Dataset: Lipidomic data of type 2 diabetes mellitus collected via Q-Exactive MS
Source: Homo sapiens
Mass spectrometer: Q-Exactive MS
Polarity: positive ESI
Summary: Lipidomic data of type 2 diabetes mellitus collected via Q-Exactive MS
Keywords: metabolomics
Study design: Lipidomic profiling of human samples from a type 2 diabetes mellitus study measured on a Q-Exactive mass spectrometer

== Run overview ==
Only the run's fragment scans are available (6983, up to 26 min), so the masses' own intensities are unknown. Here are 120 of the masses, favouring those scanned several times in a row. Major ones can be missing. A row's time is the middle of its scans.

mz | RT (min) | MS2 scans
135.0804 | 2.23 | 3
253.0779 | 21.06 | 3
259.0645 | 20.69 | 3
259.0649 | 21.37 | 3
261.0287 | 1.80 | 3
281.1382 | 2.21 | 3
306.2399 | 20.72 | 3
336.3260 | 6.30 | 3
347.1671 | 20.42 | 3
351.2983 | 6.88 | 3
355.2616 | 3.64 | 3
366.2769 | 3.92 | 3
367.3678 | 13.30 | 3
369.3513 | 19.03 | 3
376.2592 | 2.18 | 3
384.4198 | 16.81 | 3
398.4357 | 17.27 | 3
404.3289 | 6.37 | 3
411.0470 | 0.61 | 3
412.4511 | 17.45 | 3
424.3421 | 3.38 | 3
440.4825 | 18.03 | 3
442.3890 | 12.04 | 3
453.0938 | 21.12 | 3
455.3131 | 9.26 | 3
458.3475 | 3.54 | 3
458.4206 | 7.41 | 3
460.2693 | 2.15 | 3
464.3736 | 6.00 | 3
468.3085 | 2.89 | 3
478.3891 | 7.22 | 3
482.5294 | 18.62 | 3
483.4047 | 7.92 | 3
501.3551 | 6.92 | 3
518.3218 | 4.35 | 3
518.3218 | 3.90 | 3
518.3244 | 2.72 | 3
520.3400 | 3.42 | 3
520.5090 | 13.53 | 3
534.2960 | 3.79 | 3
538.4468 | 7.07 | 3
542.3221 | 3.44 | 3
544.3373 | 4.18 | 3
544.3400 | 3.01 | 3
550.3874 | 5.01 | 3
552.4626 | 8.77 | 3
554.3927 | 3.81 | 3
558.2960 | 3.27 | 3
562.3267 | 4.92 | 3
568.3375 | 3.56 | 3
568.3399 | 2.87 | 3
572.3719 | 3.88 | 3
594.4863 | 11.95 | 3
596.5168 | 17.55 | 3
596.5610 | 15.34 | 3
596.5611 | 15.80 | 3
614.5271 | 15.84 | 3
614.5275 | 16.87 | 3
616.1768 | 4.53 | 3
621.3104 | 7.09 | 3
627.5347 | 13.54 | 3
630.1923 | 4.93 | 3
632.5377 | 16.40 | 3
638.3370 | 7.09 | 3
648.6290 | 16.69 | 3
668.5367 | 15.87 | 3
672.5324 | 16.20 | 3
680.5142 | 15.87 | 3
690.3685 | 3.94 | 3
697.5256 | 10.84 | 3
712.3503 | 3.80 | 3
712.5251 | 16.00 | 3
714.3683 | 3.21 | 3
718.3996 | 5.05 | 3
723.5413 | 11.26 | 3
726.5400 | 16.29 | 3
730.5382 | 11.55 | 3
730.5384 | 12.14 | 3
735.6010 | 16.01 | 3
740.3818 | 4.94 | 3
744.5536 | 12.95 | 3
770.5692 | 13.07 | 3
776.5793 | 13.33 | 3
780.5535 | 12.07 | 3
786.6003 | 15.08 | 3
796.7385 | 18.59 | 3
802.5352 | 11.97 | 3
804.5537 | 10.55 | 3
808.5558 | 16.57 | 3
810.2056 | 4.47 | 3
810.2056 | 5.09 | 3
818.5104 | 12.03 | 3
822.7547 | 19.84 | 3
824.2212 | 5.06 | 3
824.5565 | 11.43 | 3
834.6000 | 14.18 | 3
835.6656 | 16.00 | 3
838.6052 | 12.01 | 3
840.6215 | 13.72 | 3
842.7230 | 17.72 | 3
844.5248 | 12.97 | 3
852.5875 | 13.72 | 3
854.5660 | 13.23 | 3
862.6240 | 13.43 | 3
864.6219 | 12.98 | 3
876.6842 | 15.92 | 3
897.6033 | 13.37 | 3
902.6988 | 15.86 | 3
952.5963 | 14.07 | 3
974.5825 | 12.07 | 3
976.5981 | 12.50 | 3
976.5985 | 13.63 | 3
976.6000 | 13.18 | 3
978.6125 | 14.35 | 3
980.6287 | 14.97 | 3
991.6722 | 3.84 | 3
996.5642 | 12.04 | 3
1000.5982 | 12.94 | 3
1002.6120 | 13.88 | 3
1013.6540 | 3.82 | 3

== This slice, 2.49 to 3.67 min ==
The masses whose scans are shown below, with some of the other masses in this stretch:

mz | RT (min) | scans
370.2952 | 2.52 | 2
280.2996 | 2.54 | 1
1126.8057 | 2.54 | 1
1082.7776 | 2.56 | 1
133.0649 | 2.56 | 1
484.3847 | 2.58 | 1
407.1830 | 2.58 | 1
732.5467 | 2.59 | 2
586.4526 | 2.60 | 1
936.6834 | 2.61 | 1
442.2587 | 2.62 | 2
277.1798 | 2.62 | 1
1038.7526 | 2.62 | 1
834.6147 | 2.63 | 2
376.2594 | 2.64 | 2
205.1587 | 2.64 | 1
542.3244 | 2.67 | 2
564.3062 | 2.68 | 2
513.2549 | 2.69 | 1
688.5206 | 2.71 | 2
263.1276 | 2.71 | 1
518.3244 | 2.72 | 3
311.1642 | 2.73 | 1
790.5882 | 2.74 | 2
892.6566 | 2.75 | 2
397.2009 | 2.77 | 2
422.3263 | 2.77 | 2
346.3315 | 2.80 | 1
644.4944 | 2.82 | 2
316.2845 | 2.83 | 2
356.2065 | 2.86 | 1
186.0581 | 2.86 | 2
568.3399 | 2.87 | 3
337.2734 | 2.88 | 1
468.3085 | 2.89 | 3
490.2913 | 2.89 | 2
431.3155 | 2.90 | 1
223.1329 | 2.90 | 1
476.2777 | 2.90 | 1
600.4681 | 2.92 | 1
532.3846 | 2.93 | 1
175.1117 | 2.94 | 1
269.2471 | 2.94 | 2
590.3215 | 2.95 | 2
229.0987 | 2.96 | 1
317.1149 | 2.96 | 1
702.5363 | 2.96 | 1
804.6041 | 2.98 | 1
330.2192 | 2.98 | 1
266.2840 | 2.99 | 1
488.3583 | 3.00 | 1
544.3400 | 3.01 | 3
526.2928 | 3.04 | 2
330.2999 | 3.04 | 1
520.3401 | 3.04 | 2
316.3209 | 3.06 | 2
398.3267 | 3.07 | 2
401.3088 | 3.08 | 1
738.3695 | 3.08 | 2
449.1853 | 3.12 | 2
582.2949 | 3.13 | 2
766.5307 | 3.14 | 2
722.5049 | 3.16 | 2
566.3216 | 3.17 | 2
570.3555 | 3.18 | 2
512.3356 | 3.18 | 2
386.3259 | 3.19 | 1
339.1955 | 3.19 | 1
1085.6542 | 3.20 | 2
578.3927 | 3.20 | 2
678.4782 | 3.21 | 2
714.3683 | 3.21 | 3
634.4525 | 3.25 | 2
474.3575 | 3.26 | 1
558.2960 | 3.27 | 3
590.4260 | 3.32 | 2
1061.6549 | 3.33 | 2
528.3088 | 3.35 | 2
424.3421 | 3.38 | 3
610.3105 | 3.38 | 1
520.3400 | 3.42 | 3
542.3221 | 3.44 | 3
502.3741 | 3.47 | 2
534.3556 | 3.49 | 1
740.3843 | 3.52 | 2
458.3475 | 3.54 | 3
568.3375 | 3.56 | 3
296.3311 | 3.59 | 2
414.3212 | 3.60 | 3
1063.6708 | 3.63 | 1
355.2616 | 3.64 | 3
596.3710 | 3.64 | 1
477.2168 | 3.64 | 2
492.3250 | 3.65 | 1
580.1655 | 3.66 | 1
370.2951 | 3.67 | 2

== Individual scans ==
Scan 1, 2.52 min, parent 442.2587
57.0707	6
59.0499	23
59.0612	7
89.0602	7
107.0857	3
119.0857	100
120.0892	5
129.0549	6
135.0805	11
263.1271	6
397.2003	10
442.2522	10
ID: Tentative composition C26H36NO5+. This ion alone may not settle the call. Confidence 0.82.
Peaks:
m/z 57.0707 C4H9+
m/z 59.0499 C3H7O+
m/z 119.0857 C9H11+
m/z 129.0549 C6H9O3+
m/z 135.0805 C9H11O+

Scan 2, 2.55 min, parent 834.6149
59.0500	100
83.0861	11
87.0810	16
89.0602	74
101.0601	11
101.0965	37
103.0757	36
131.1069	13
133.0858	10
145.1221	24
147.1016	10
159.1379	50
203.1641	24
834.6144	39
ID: Ion C41H88NO15+, likely [M+NH4]+ of C41H84O15; structure open. Confidence 0.78.
Peaks:
m/z 59.0500 C3H7O+
m/z 83.0861 C6H11+
m/z 87.0810 C5H11O+
m/z 89.0602 C4H9O2+
m/z 101.0601 C5H9O2+
m/z 101.0965 C6H13O+
m/z 103.0757 C5H11O2+
m/z 131.1069 C7H15O2+
m/z 133.0858 C6H13O3+
m/z 145.1221 C8H17O2+
m/z 147.1016 C7H15O3+
m/z 159.1379 C9H19O2+
m/z 203.1641 C11H23O3+
m/z 834.6144 C41H88NO15+ (precursor)

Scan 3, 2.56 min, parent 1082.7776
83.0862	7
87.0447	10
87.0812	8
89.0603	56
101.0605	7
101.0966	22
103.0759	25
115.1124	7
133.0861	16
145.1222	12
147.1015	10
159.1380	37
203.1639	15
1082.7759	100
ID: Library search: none. Formula: undetermined. Small ions: 159.1380 C9H19O2+, 147.1015 C7H15O3+, 133.0861 C6H13O3+, 115.1124 C7H15O+, 103.0759 C5H11O2+, 101.0966 C6H13O+, 101.0605 C5H9O2+, 89.0603 C4H9O2+, 87.0812 C5H11O+, 87.0447 C4H7O2+, 83.0862 C6H11+.

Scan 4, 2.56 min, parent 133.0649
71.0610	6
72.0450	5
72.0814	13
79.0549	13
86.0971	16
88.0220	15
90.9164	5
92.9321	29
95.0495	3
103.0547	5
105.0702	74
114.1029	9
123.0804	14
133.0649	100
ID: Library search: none. Formula: undetermined. Neutral losses: CO to 105.0702. Small ions: 105.0702 C8H9+, 103.0547 C8H7+, 86.0971 C5H12N+, 79.0549 C6H7+, 72.0814 C4H10N+.

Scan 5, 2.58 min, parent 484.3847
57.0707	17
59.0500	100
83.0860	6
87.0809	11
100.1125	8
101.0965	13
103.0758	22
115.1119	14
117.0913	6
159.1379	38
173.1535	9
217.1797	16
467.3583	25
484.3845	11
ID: Tentative composition C24H54NO8+. Confidence 0.52.
Peaks:
m/z 57.0707 C4H9+
m/z 59.0500 C3H7O+
m/z 83.0860 C6H11+
m/z 87.0809 C5H11O+
m/z 101.0965 C6H13O+
m/z 103.0758 C5H11O2+
m/z 115.1119 C7H15O+
m/z 117.0913 C6H13O2+
m/z 159.1379 C9H19O2+
m/z 173.1535 C10H21O2+
m/z 217.1797 C12H25O3+
m/z 467.3583 C24H51O8+ loss of NH3
m/z 484.3845 C24H54NO8+ (precursor)

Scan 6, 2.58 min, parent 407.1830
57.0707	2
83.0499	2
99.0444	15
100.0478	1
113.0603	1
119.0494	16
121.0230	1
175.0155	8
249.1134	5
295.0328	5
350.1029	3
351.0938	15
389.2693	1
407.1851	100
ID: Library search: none. Formula: undetermined. Small ions: 113.0603 C6H9O2+, 99.0444 C5H7O2+, 83.0499 C5H7O+.

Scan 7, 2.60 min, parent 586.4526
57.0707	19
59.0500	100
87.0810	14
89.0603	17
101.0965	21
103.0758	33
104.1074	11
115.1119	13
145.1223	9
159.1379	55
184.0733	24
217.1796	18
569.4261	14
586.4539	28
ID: Ion C29H64NO10+, likely [M+NH4]+ of C29H60O10; structure open. Confidence 0.78.
Peaks:
m/z 57.0707 C4H9+
m/z 59.0500 C3H7O+
m/z 87.0810 C5H11O+
m/z 89.0603 C4H9O2+
m/z 101.0965 C6H13O+
m/z 103.0758 C5H11O2+
m/z 115.1119 C7H15O+
m/z 145.1223 C8H17O2+
m/z 159.1379 C9H19O2+
m/z 217.1796 C12H25O3+
m/z 569.4261 C29H61O10+ loss of NH3
m/z 586.4539 C29H64NO10+ (precursor)

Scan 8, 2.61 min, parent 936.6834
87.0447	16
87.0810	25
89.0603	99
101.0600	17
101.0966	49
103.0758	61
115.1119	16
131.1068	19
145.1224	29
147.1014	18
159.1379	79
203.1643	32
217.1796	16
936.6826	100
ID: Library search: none. Formula: undetermined. Small ions: 145.1224 C8H17O2+, 131.1068 C7H15O2+, 115.1119 C7H15O+, 103.0758 C5H11O2+, 101.0966 C6H13O+, 101.0600 C5H9O2+, 89.0603 C4H9O2+, 87.0810 C5H11O+, 87.0447 C4H7O2+.

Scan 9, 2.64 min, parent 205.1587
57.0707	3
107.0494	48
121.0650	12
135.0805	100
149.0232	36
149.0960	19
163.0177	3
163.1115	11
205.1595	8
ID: The ion is C14H21O+. Confidence 1.00.
Peaks:
m/z 107.0494 C7H7O+ loss of C7H14
m/z 121.0650 C8H9O+ loss of C6H12
m/z 135.0805 C9H11O+ loss of C5H10
m/z 149.0960 C10H13O+ loss of C4H8
m/z 163.1115 C11H15O+ loss of C3H6
m/z 205.1595 C14H21O+ (precursor)

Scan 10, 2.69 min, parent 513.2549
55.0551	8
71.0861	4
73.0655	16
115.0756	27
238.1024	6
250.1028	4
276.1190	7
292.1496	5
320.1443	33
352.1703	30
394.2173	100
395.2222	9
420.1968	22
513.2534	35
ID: Ion C32H34FN2O3+, likely [M+H]+ of C32H33FN2O3; structure open. Confidence 0.94.
Peaks:
m/z 55.0551 C4H7+
m/z 71.0861 C5H11+
m/z 73.0655 C4H9O+
m/z 115.0756 C6H11O2+
m/z 250.1028 C17H13FN+
m/z 276.1190 C19H15FN+
m/z 292.1496 C20H19FN+
m/z 320.1443 C24H18N+
m/z 352.1703 C25H22NO+
m/z 394.2173 C28H28NO+
m/z 420.1968 C29H26NO2+ loss of C3H8FNO
m/z 513.2534 C32H34FN2O3+ (precursor)
Structure candidates for C32H33FN2O3 [M+H]+, most likely first:
COC(=O)CCCCn1c(-c2ccc(F)cc2)c(-c2ccccc2)c(C(=O)Nc2ccccc2)c1C(C)C (in silico), p=22%
something else, p=78%

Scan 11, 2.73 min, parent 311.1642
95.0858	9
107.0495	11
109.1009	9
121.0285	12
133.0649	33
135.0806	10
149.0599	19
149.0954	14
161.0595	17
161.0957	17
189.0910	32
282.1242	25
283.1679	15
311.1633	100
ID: The ion is C20H23O3+. Confidence 0.98.
Peaks:
m/z 95.0858 C7H11+
m/z 107.0495 C7H7O+
m/z 109.1009 C8H13+
m/z 121.0285 C7H5O2+
m/z 133.0649 C9H9O+
m/z 135.0806 C9H11O+
m/z 149.0599 C9H9O2+
m/z 161.0595 C10H9O2+
m/z 161.0957 C11H13O+
m/z 189.0910 C12H13O2+
m/z 311.1633 C20H23O3+ (precursor)

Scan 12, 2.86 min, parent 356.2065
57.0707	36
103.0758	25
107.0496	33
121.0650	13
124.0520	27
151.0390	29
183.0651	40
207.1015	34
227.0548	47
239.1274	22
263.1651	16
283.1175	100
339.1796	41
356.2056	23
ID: Ion C18H30NO6+, likely [M+NH4]+ of C18H26O6; structure open. Confidence 0.96.
Peaks:
m/z 57.0707 C4H9+
m/z 103.0758 C5H11O2+
m/z 107.0496 C7H7O+
m/z 121.0650 C8H9O+
m/z 124.0520 C7H8O2+•
m/z 151.0390 C8H7O3+
m/z 183.0651 C9H11O4+
m/z 207.1015 C12H15O3+
m/z 227.0548 C10H11O6+
m/z 263.1651 C16H23O3+ loss of C2H7NO3
m/z 283.1175 C14H19O6+ loss of C4H11N
m/z 356.2056 C18H30NO6+ (precursor)

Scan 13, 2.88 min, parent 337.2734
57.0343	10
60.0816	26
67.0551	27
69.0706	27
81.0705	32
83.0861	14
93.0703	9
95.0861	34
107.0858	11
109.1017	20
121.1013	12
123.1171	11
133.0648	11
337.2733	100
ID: Likely the lipid MG 18:2 (C21H38O4, [M+H-H2O]+). Confidence 0.88.
Peaks:
m/z 57.0343 C3H5O+
m/z 67.0551 C5H7+
m/z 69.0706 C5H9+
m/z 81.0705 C6H9+
m/z 83.0861 C6H11+
m/z 93.0703 C7H9+
m/z 95.0861 C7H11+
m/z 107.0858 C8H11+
m/z 109.1017 C8H13+
m/z 121.1013 C9H13+
m/z 123.1171 C9H15+
m/z 133.0648 C9H9O+
m/z 337.2733 C21H37O3+ (precursor)

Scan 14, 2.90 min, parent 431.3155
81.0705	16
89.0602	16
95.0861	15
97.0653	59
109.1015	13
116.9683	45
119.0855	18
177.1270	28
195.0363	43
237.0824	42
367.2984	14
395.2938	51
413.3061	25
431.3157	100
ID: [M+H]+ of C27H42O4; probably CC(CCCC(C)C1CCC2C3C(O)CC4=CC(=O)CCC4(C)C3CCC12C)C(=O)O or a near isomer. Confidence 0.80.
Peaks:
m/z 81.0705 C6H9+
m/z 95.0861 C7H11+
m/z 97.0653 C6H9O+
m/z 109.1015 C8H13+
m/z 119.0855 C9H11+
m/z 177.1270 C12H17O+
m/z 413.3061 C27H41O3+ loss of H2O
m/z 431.3157 C27H43O4+ (precursor)
Structure candidates for C27H42O4 [M+H]+, most likely first:
CC(CCCC(C)C1CCC2C3C(O)CC4=CC(=O)CCC4(C)C3CCC12C)C(=O)O, p=37%
CC(CCCC(C)C1C(O)CC2C3CC=C4CC(=O)CCC4(C)C3CCC21C)C(=O)O, p=5%
CC(CCCC(C)C1(O)CCC2C3CCC4=CC(=O)CCC4(C)C3CCC21C)C(=O)O, p=4%
CC(CCCC(C)C1CCC2C3CCC4=CC(=O)C(O)CC4(C)C3CCC12C)C(=O)O, p=4%
something else, p=50%

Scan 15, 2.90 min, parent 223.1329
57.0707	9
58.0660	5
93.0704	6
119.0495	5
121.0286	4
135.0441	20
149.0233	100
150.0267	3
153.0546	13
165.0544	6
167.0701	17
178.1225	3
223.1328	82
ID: Ion C13H19O3+, likely [M+H]+ of C13H18O3; structure open.

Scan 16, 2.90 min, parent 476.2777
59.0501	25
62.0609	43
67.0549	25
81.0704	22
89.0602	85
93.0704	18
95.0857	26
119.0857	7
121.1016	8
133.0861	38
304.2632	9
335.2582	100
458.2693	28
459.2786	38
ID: lysophosphatidylethanolamine; LPE 18:3; C23H42NO7P; [M+H]+.
Peaks:
m/z 59.0501 C3H7O+
m/z 62.0609 C2H8NO+
m/z 67.0549 C5H7+
m/z 81.0704 C6H9+
m/z 89.0602 C4H9O2+
m/z 93.0704 C7H9+
m/z 95.0857 C7H11+
m/z 119.0857 C9H11+
m/z 121.1016 C9H13+
m/z 133.0861 C6H13O3+
m/z 335.2582 C21H35O3+
m/z 458.2693 C23H41NO6P+ loss of H2O

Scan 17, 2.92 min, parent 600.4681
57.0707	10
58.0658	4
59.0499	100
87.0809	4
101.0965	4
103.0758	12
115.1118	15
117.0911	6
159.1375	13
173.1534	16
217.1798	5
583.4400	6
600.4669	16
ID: Ion C30H66NO10+, likely [M+NH4]+ of C30H62O10; structure open. Confidence 0.84.
Peaks:
m/z 57.0707 C4H9+
m/z 59.0499 C3H7O+
m/z 87.0809 C5H11O+
m/z 101.0965 C6H13O+
m/z 103.0758 C5H11O2+
m/z 115.1118 C7H15O+
m/z 117.0911 C6H13O2+
m/z 159.1375 C9H19O2+
m/z 173.1534 C10H21O2+
m/z 217.1798 C12H25O3+
m/z 600.4669 C30H66NO10+ (precursor)

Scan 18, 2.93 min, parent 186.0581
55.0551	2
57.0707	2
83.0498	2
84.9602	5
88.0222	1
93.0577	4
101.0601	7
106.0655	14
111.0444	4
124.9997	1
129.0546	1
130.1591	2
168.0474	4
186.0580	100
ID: Tentative composition C8H12NO2S+. This spectrum alone may not be enough to confirm it. Confidence 0.60.
Peaks:
m/z 55.0551 C4H7+
m/z 57.0707 C4H9+
m/z 83.0498 C5H7O+
m/z 88.0222 C3H6NS+ loss of C5H6O2
m/z 93.0577 C6H7N+•
m/z 101.0601 C5H9O2+ loss of C3H3NS
m/z 106.0655 C7H8N+ loss of CH4O2S
m/z 111.0444 C6H7O2+ loss of C2H5NS
m/z 168.0474 C8H10NOS+ loss of H2O
m/z 186.0580 C8H12NO2S+ (precursor)

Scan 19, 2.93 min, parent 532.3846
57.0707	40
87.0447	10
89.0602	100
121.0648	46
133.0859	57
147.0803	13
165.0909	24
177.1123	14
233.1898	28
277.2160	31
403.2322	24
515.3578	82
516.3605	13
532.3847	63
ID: [M+NH4]+ of C28H50O8, probably CC(C)(C)CC(C)(C)c1ccc(OCCOCCOCCOCCOCCOCCOCCO)cc1. Confidence 0.75.
Peaks:
m/z 57.0707 C4H9+ (piece *C(C)(C)C)
m/z 87.0447 C4H7O2+
m/z 121.0648 C8H9O+
m/z 147.0803 C10H11O+
m/z 165.0909 C10H13O2+
m/z 233.1898 C16H25O+ (piece *CCOc1ccc(C(C)(C)CC(C)(C)C)cc1)
m/z 515.3578 C28H51O8+ loss of NH3
m/z 532.3847 C28H54NO8+ (precursor)
Structure candidates for C28H50O8 [M+NH4]+, most likely first:
CC(C)(C)CC(C)(C)c1ccc(OCCOCCOCCOCCOCCOCCOCCO)cc1, p=75%
something else, p=25%

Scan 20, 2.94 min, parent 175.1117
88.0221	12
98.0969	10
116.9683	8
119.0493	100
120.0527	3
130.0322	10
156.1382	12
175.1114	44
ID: Tentative composition C12H15O+. Possibly formed in the source. Confidence 0.79.
Peaks:
m/z 119.0493 C8H7O+ loss of C4H8
m/z 175.1114 C12H15O+ (precursor)

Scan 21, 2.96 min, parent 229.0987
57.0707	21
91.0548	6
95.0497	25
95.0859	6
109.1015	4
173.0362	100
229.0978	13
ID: Ion C11H18O3P+, likely [M+H]+ of C11H17O3P; structure open. Confidence 0.85.
Peaks:
m/z 57.0707 C4H9+
m/z 91.0548 C7H7+
m/z 95.0859 C7H11+
m/z 109.1015 C8H13+
m/z 173.0362 C7H10O3P+ loss of C4H8
m/z 229.0978 C11H18O3P+ (precursor)
Structure candidates for C11H17O3P [M+H]+, most likely first:
(4-tert-butylphenoxy)-methylphosphinic acid, CC(C)(C)c1ccc(OP(C)(=O)O)cc1, p=10%
[butoxy(methyl)phosphoryl]oxybenzene, CCCCOP(C)(=O)Oc1ccccc1, p=5%
something else, p=85%

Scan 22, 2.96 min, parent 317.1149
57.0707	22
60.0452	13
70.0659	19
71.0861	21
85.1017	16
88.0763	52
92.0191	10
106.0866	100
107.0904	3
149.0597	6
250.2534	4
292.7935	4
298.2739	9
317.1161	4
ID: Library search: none. Formula: undetermined. Small ions: 106.0866 C4H12NO2+, 88.0763 C4H10NO+, 85.1017 C6H13+, 71.0861 C5H11+.

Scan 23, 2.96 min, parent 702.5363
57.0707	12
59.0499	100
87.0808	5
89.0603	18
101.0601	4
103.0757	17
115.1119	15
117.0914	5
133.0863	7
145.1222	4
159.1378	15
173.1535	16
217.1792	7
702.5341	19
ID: Ion C35H76NO12+, likely [M+NH4]+ of C35H72O12; structure open. Confidence 0.82. Likely class: Organooxygen compounds.
Peaks:
m/z 57.0707 C4H9+
m/z 59.0499 C3H7O+
m/z 87.0808 C5H11O+
m/z 89.0603 C4H9O2+
m/z 101.0601 C5H9O2+
m/z 103.0757 C5H11O2+
m/z 115.1119 C7H15O+
m/z 117.0914 C6H13O2+
m/z 133.0863 C6H13O3+
m/z 145.1222 C8H17O2+
m/z 159.1378 C9H19O2+
m/z 173.1535 C10H21O2+
m/z 702.5341 C35H76NO12+ (precursor)

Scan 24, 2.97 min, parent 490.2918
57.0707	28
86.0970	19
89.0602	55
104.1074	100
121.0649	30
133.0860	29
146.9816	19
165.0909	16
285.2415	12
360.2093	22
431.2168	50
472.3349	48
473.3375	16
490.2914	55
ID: A weak lead: LPC 14:0, C22H46NO7P, [M+Na]+. Confidence 0.59.
Peaks:
m/z 57.0707 C4H9+
m/z 86.0970 C5H12N+
m/z 89.0602 C4H9O2+
m/z 104.1074 C5H14NO+
m/z 121.0649 C8H9O+
m/z 133.0860 C6H13O3+
m/z 146.9816 C2H5NaO4P+
m/z 165.0909 C10H13O2+
m/z 431.2168 C19H37NaO7P+ loss of C3H9N
m/z 490.2914 C22H46NNaO7P+ (precursor)

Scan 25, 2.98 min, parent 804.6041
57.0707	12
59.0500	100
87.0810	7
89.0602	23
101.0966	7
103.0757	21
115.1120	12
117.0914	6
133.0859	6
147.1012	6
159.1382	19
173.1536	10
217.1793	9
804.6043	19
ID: Tentative composition C40H86NO14+. Confidence 0.62.
Peaks:
m/z 57.0707 C4H9+
m/z 59.0500 C3H7O+
m/z 87.0810 C5H11O+
m/z 89.0602 C4H9O2+
m/z 101.0966 C6H13O+
m/z 103.0757 C5H11O2+
m/z 115.1120 C7H15O+
m/z 117.0914 C6H13O2+
m/z 133.0859 C6H13O3+
m/z 147.1012 C7H15O3+
m/z 159.1382 C9H19O2+
m/z 173.1536 C10H21O2+
m/z 804.6043 C40H86NO14+ (precursor)

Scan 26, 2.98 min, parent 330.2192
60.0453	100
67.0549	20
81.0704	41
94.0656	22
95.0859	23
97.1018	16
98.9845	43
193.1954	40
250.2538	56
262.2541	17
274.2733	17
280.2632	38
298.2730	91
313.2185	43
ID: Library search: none. Formula: undetermined. Neutral losses: HPO3 to 250.2538. Small ions: 97.1018 C7H13+, 95.0859 C7H11+, 94.0656 C6H8N+, 81.0704 C6H9+, 67.0549 C5H7+.

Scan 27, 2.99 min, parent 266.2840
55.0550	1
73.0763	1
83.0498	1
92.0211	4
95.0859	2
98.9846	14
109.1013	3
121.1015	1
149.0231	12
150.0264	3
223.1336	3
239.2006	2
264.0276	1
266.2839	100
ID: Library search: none. Formula: undetermined. Small ions: 109.1013 C8H13+, 95.0859 C7H11+.

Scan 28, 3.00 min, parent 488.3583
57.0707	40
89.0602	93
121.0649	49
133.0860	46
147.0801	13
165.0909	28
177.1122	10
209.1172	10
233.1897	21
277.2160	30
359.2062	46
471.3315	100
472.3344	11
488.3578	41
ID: The ion is C26H50NO7+. Confidence 1.00. Likely class: Benzene and substituted derivatives.
Peaks:
m/z 57.0707 C4H9+
m/z 121.0649 C8H9O+
m/z 147.0801 C10H11O+
m/z 165.0909 C10H13O2+
m/z 209.1172 C12H17O3+
m/z 488.3578 C26H50NO7+ (precursor)

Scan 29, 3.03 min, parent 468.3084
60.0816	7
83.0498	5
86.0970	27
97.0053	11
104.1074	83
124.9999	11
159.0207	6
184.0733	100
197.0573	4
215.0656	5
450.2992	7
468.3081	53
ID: Elutes with scan 24, and the two masses fit one molecule, C22H46NO7P, as [M+Na]+ there and [M+H]+ here. Level 3: LPC 14:0 | C22H46NO7P | [M+H]+.
Peaks:
m/z 60.0816 C3H10N+
m/z 83.0498 C5H7O+
m/z 86.0970 C5H12N+
m/z 97.0053 CH6O3P+
m/z 104.1074 C5H14NO+
m/z 124.9999 C2H6O4P+
m/z 159.0207 C6H8O3P+
m/z 184.0733 C5H15NO4P+
m/z 450.2992 C22H45NO6P+ loss of H2O
m/z 468.3081 C22H47NO7P+ (precursor)

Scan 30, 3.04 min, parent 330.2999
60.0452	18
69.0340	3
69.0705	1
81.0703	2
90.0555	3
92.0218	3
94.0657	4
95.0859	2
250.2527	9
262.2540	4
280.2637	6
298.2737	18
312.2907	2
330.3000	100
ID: Ion C19H40NO3+, likely [M+H]+ of C19H39NO3; structure open. Confidence 0.97.
Peaks:
m/z 60.0452 C2H6NO+
m/z 69.0340 C4H5O+
m/z 69.0705 C5H9+
m/z 81.0703 C6H9+
m/z 90.0555 C3H8NO2+
m/z 94.0657 C6H8N+
m/z 95.0859 C7H11+
m/z 262.2540 C18H32N+
m/z 280.2637 C18H34NO+
m/z 312.2907 C19H38NO2+ loss of H2O
m/z 330.3000 C19H40NO3+ (precursor)

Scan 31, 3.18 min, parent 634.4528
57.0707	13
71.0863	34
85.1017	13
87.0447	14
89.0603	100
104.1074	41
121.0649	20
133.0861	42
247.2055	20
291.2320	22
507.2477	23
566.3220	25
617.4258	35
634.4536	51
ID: The ion is C33H64NO10+. Confidence 1.00.
Peaks:
m/z 57.0707 C4H9+
m/z 71.0863 C5H11+
m/z 85.1017 C6H13+
m/z 87.0447 C4H7O2+
m/z 89.0603 C4H9O2+
m/z 121.0649 C8H9O+
m/z 133.0861 C6H13O3+
m/z 247.2055 C17H27O+
m/z 291.2320 C19H31O2+
m/z 617.4258 C33H61O10+ loss of NH3
m/z 634.4536 C33H64NO10+ (precursor)

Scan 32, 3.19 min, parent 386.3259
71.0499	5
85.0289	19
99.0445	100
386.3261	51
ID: The ion is C22H44NO4+. Confidence 0.99. Likely class: Fatty Acyls.
Peaks:
m/z 71.0499 C4H7O+
m/z 85.0289 C4H5O2+
m/z 99.0445 C5H7O2+
m/z 386.3261 C22H44NO4+ (precursor)

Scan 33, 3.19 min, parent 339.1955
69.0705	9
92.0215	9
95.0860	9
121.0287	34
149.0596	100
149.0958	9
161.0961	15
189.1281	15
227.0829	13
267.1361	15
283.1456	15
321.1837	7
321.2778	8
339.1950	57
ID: The ion is C22H27O3+. Confidence 0.98.
Peaks:
m/z 69.0705 C5H9+
m/z 95.0860 C7H11+
m/z 121.0287 C7H5O2+
m/z 149.0596 C9H9O2+
m/z 149.0958 C10H13O+
m/z 161.0961 C11H13O+
m/z 189.1281 C13H17O+
m/z 339.1950 C22H27O3+ (precursor)

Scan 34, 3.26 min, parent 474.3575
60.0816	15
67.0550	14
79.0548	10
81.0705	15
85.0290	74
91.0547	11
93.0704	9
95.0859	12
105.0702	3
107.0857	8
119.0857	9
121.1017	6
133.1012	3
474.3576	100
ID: The ion is C29H48NO4+. Confidence 1.00.
Peaks:
m/z 60.0816 C3H10N+
m/z 67.0550 C5H7+
m/z 79.0548 C6H7+
m/z 81.0705 C6H9+
m/z 85.0290 C4H5O2+
m/z 91.0547 C7H7+
m/z 93.0704 C7H9+
m/z 95.0859 C7H11+
m/z 105.0702 C8H9+
m/z 107.0857 C8H11+
m/z 119.0857 C9H11+
m/z 121.1017 C9H13+
m/z 133.1012 C10H13+
m/z 474.3576 C29H48NO4+ (precursor)

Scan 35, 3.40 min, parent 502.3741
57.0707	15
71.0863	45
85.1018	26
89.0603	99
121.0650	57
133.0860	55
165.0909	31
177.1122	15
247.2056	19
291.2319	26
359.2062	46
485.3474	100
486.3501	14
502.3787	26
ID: The ion is C27H52NO7+. Confidence 1.00. Likely class: Benzene and substituted derivatives.
Peaks:
m/z 57.0707 C4H9+
m/z 71.0863 C5H11+
m/z 85.1018 C6H13+
m/z 121.0650 C8H9O+
m/z 165.0909 C10H13O2+
m/z 247.2056 C17H27O+
m/z 485.3474 C27H49O7+ loss of NH3
m/z 502.3787 C27H52NO7+ (precursor)

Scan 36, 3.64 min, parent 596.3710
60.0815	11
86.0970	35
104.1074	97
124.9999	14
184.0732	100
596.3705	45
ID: [M+H]+ of LPC 24:6, C32H54NO7P (rule-based lipid annotation).
Peaks:
m/z 60.0815 C3H10N+
m/z 86.0970 C5H12N+
m/z 104.1074 C5H14NO+
m/z 124.9999 C2H6O4P+
m/z 184.0732 C5H15NO4P+
m/z 596.3705 C32H55NO7P+ (precursor)

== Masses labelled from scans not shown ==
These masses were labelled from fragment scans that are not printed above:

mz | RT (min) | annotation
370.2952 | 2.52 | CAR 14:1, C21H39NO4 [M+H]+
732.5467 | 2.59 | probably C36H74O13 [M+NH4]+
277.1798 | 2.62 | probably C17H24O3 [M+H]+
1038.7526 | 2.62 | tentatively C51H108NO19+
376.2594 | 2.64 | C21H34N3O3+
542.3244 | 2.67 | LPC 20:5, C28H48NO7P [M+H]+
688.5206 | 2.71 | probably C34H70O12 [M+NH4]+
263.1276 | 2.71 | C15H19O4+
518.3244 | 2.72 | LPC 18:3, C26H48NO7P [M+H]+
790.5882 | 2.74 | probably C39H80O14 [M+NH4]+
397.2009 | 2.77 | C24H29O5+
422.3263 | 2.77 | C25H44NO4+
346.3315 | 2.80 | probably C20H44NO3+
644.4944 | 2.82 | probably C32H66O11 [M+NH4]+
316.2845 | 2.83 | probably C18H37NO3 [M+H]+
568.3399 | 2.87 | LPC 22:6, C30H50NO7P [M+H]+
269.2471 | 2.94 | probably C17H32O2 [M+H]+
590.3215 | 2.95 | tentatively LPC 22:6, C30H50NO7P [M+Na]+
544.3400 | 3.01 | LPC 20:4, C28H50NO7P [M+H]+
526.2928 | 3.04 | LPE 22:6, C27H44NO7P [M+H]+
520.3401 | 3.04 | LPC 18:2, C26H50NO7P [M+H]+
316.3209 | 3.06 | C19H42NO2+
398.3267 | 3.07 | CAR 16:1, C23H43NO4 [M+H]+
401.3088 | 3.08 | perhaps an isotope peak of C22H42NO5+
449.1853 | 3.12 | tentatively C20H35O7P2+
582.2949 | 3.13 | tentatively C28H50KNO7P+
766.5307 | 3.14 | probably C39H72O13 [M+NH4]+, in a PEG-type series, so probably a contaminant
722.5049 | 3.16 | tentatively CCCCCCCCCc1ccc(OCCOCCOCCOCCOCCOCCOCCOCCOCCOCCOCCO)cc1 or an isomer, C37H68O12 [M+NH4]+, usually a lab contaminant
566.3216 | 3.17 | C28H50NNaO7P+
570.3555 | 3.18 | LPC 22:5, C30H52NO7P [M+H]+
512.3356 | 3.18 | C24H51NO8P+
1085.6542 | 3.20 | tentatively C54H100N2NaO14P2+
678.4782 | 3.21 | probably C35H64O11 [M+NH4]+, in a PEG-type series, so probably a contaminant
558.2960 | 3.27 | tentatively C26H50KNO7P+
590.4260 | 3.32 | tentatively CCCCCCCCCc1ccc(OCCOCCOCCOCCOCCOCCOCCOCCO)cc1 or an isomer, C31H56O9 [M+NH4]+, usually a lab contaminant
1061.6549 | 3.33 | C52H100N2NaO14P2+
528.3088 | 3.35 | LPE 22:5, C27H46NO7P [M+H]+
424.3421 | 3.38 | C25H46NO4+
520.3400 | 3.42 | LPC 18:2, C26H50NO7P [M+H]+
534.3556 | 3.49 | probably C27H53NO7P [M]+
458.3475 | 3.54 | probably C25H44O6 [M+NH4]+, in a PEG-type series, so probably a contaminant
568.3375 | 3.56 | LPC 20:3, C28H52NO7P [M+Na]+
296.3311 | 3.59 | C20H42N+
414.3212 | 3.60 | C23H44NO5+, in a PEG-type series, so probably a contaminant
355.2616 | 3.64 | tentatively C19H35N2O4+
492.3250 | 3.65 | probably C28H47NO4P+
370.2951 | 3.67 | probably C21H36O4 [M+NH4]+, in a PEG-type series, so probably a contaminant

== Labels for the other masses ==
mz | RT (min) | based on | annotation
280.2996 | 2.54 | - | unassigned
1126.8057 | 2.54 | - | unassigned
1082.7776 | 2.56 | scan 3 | unassigned
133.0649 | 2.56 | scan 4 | unassigned
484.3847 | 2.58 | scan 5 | tentatively C24H54NO8+
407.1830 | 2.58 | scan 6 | unassigned
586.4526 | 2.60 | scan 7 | probably C29H60O10 [M+NH4]+
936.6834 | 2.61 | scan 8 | unassigned
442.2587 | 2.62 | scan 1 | tentatively C26H36NO5+
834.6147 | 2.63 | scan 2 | probably C41H84O15 [M+NH4]+
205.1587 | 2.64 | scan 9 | C14H21O+
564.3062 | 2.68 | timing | probably [M+Na]+ of the molecule that gives 542.3244 (LPC 20:5)
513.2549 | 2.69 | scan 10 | probably C32H33FN2O3 [M+H]+
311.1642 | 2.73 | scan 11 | C20H23O3+
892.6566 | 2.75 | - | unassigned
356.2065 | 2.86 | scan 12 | probably C18H26O6 [M+NH4]+
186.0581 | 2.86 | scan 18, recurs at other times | tentatively C8H12NO2S+ (perhaps background, or a peak's tail)
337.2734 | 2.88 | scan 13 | likely MG 18:2, C21H38O4 [M+H-H2O]+
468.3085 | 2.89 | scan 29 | LPC 14:0, C22H46NO7P [M+H]+
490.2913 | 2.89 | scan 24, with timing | probably [M+Na]+ of the molecule that gives 468.3085 (LPC 14:0)
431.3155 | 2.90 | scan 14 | likely CC(CCCC(C)C1CCC2C3C(O)CC4=CC(=O)CCC4(C)C3CCC12C)C(=O)O or an isomer, C27H42O4 [M+H]+
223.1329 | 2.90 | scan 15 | probably C13H18O3 [M+H]+
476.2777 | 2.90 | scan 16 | LPE 18:3, C23H42NO7P [M+H]+
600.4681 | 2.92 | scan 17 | probably C30H62O10 [M+NH4]+
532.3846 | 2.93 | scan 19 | likely CC(C)(C)CC(C)(C)c1ccc(OCCOCCOCCOCCOCCOCCOCCO)cc1, C28H50O8 [M+NH4]+, usually a lab contaminant
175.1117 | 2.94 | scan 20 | tentatively C12H15O+
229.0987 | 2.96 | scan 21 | probably C11H17O3P [M+H]+
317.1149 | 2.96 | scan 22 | unassigned
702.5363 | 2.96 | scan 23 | probably C35H72O12 [M+NH4]+
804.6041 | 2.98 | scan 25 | tentatively C40H86NO14+
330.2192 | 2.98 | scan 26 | unassigned
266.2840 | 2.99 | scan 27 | unassigned
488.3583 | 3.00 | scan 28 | C26H50NO7+
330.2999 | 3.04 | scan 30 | probably C19H39NO3 [M+H]+
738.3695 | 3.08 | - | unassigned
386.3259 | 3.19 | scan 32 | C22H44NO4+
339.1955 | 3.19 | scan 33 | C22H27O3+
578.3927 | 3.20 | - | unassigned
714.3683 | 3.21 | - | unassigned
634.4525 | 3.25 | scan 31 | C33H64NO10+, in a PEG-type series, so probably a contaminant
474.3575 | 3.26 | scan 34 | C29H48NO4+
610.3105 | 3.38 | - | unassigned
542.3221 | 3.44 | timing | probably [M+Na]+ of the molecule that gives 520.3400 (LPC 18:2)
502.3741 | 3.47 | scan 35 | C27H52NO7+, in a PEG-type series, so probably a contaminant
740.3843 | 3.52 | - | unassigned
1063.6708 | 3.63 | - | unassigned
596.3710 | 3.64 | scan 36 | LPC 24:6, C32H54NO7P [M+H]+
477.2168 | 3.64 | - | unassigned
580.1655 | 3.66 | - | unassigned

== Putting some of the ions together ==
- At 2.67 min, 2 masses probably come from one molecule, LPC 20:5 (C28H48NO7P): 542.3244 [M+H]+ and 564.3062 [M+Na]+.
- At 2.89 min, 2 masses probably come from one molecule, LPC 14:0 (C22H46NO7P): 468.3085 [M+H]+ and 490.2913 [M+Na]+.
- At 3.42 min, 2 masses probably come from one molecule, LPC 18:2 (C26H50NO7P): 520.3400 [M+H]+ and 542.3221 [M+Na]+.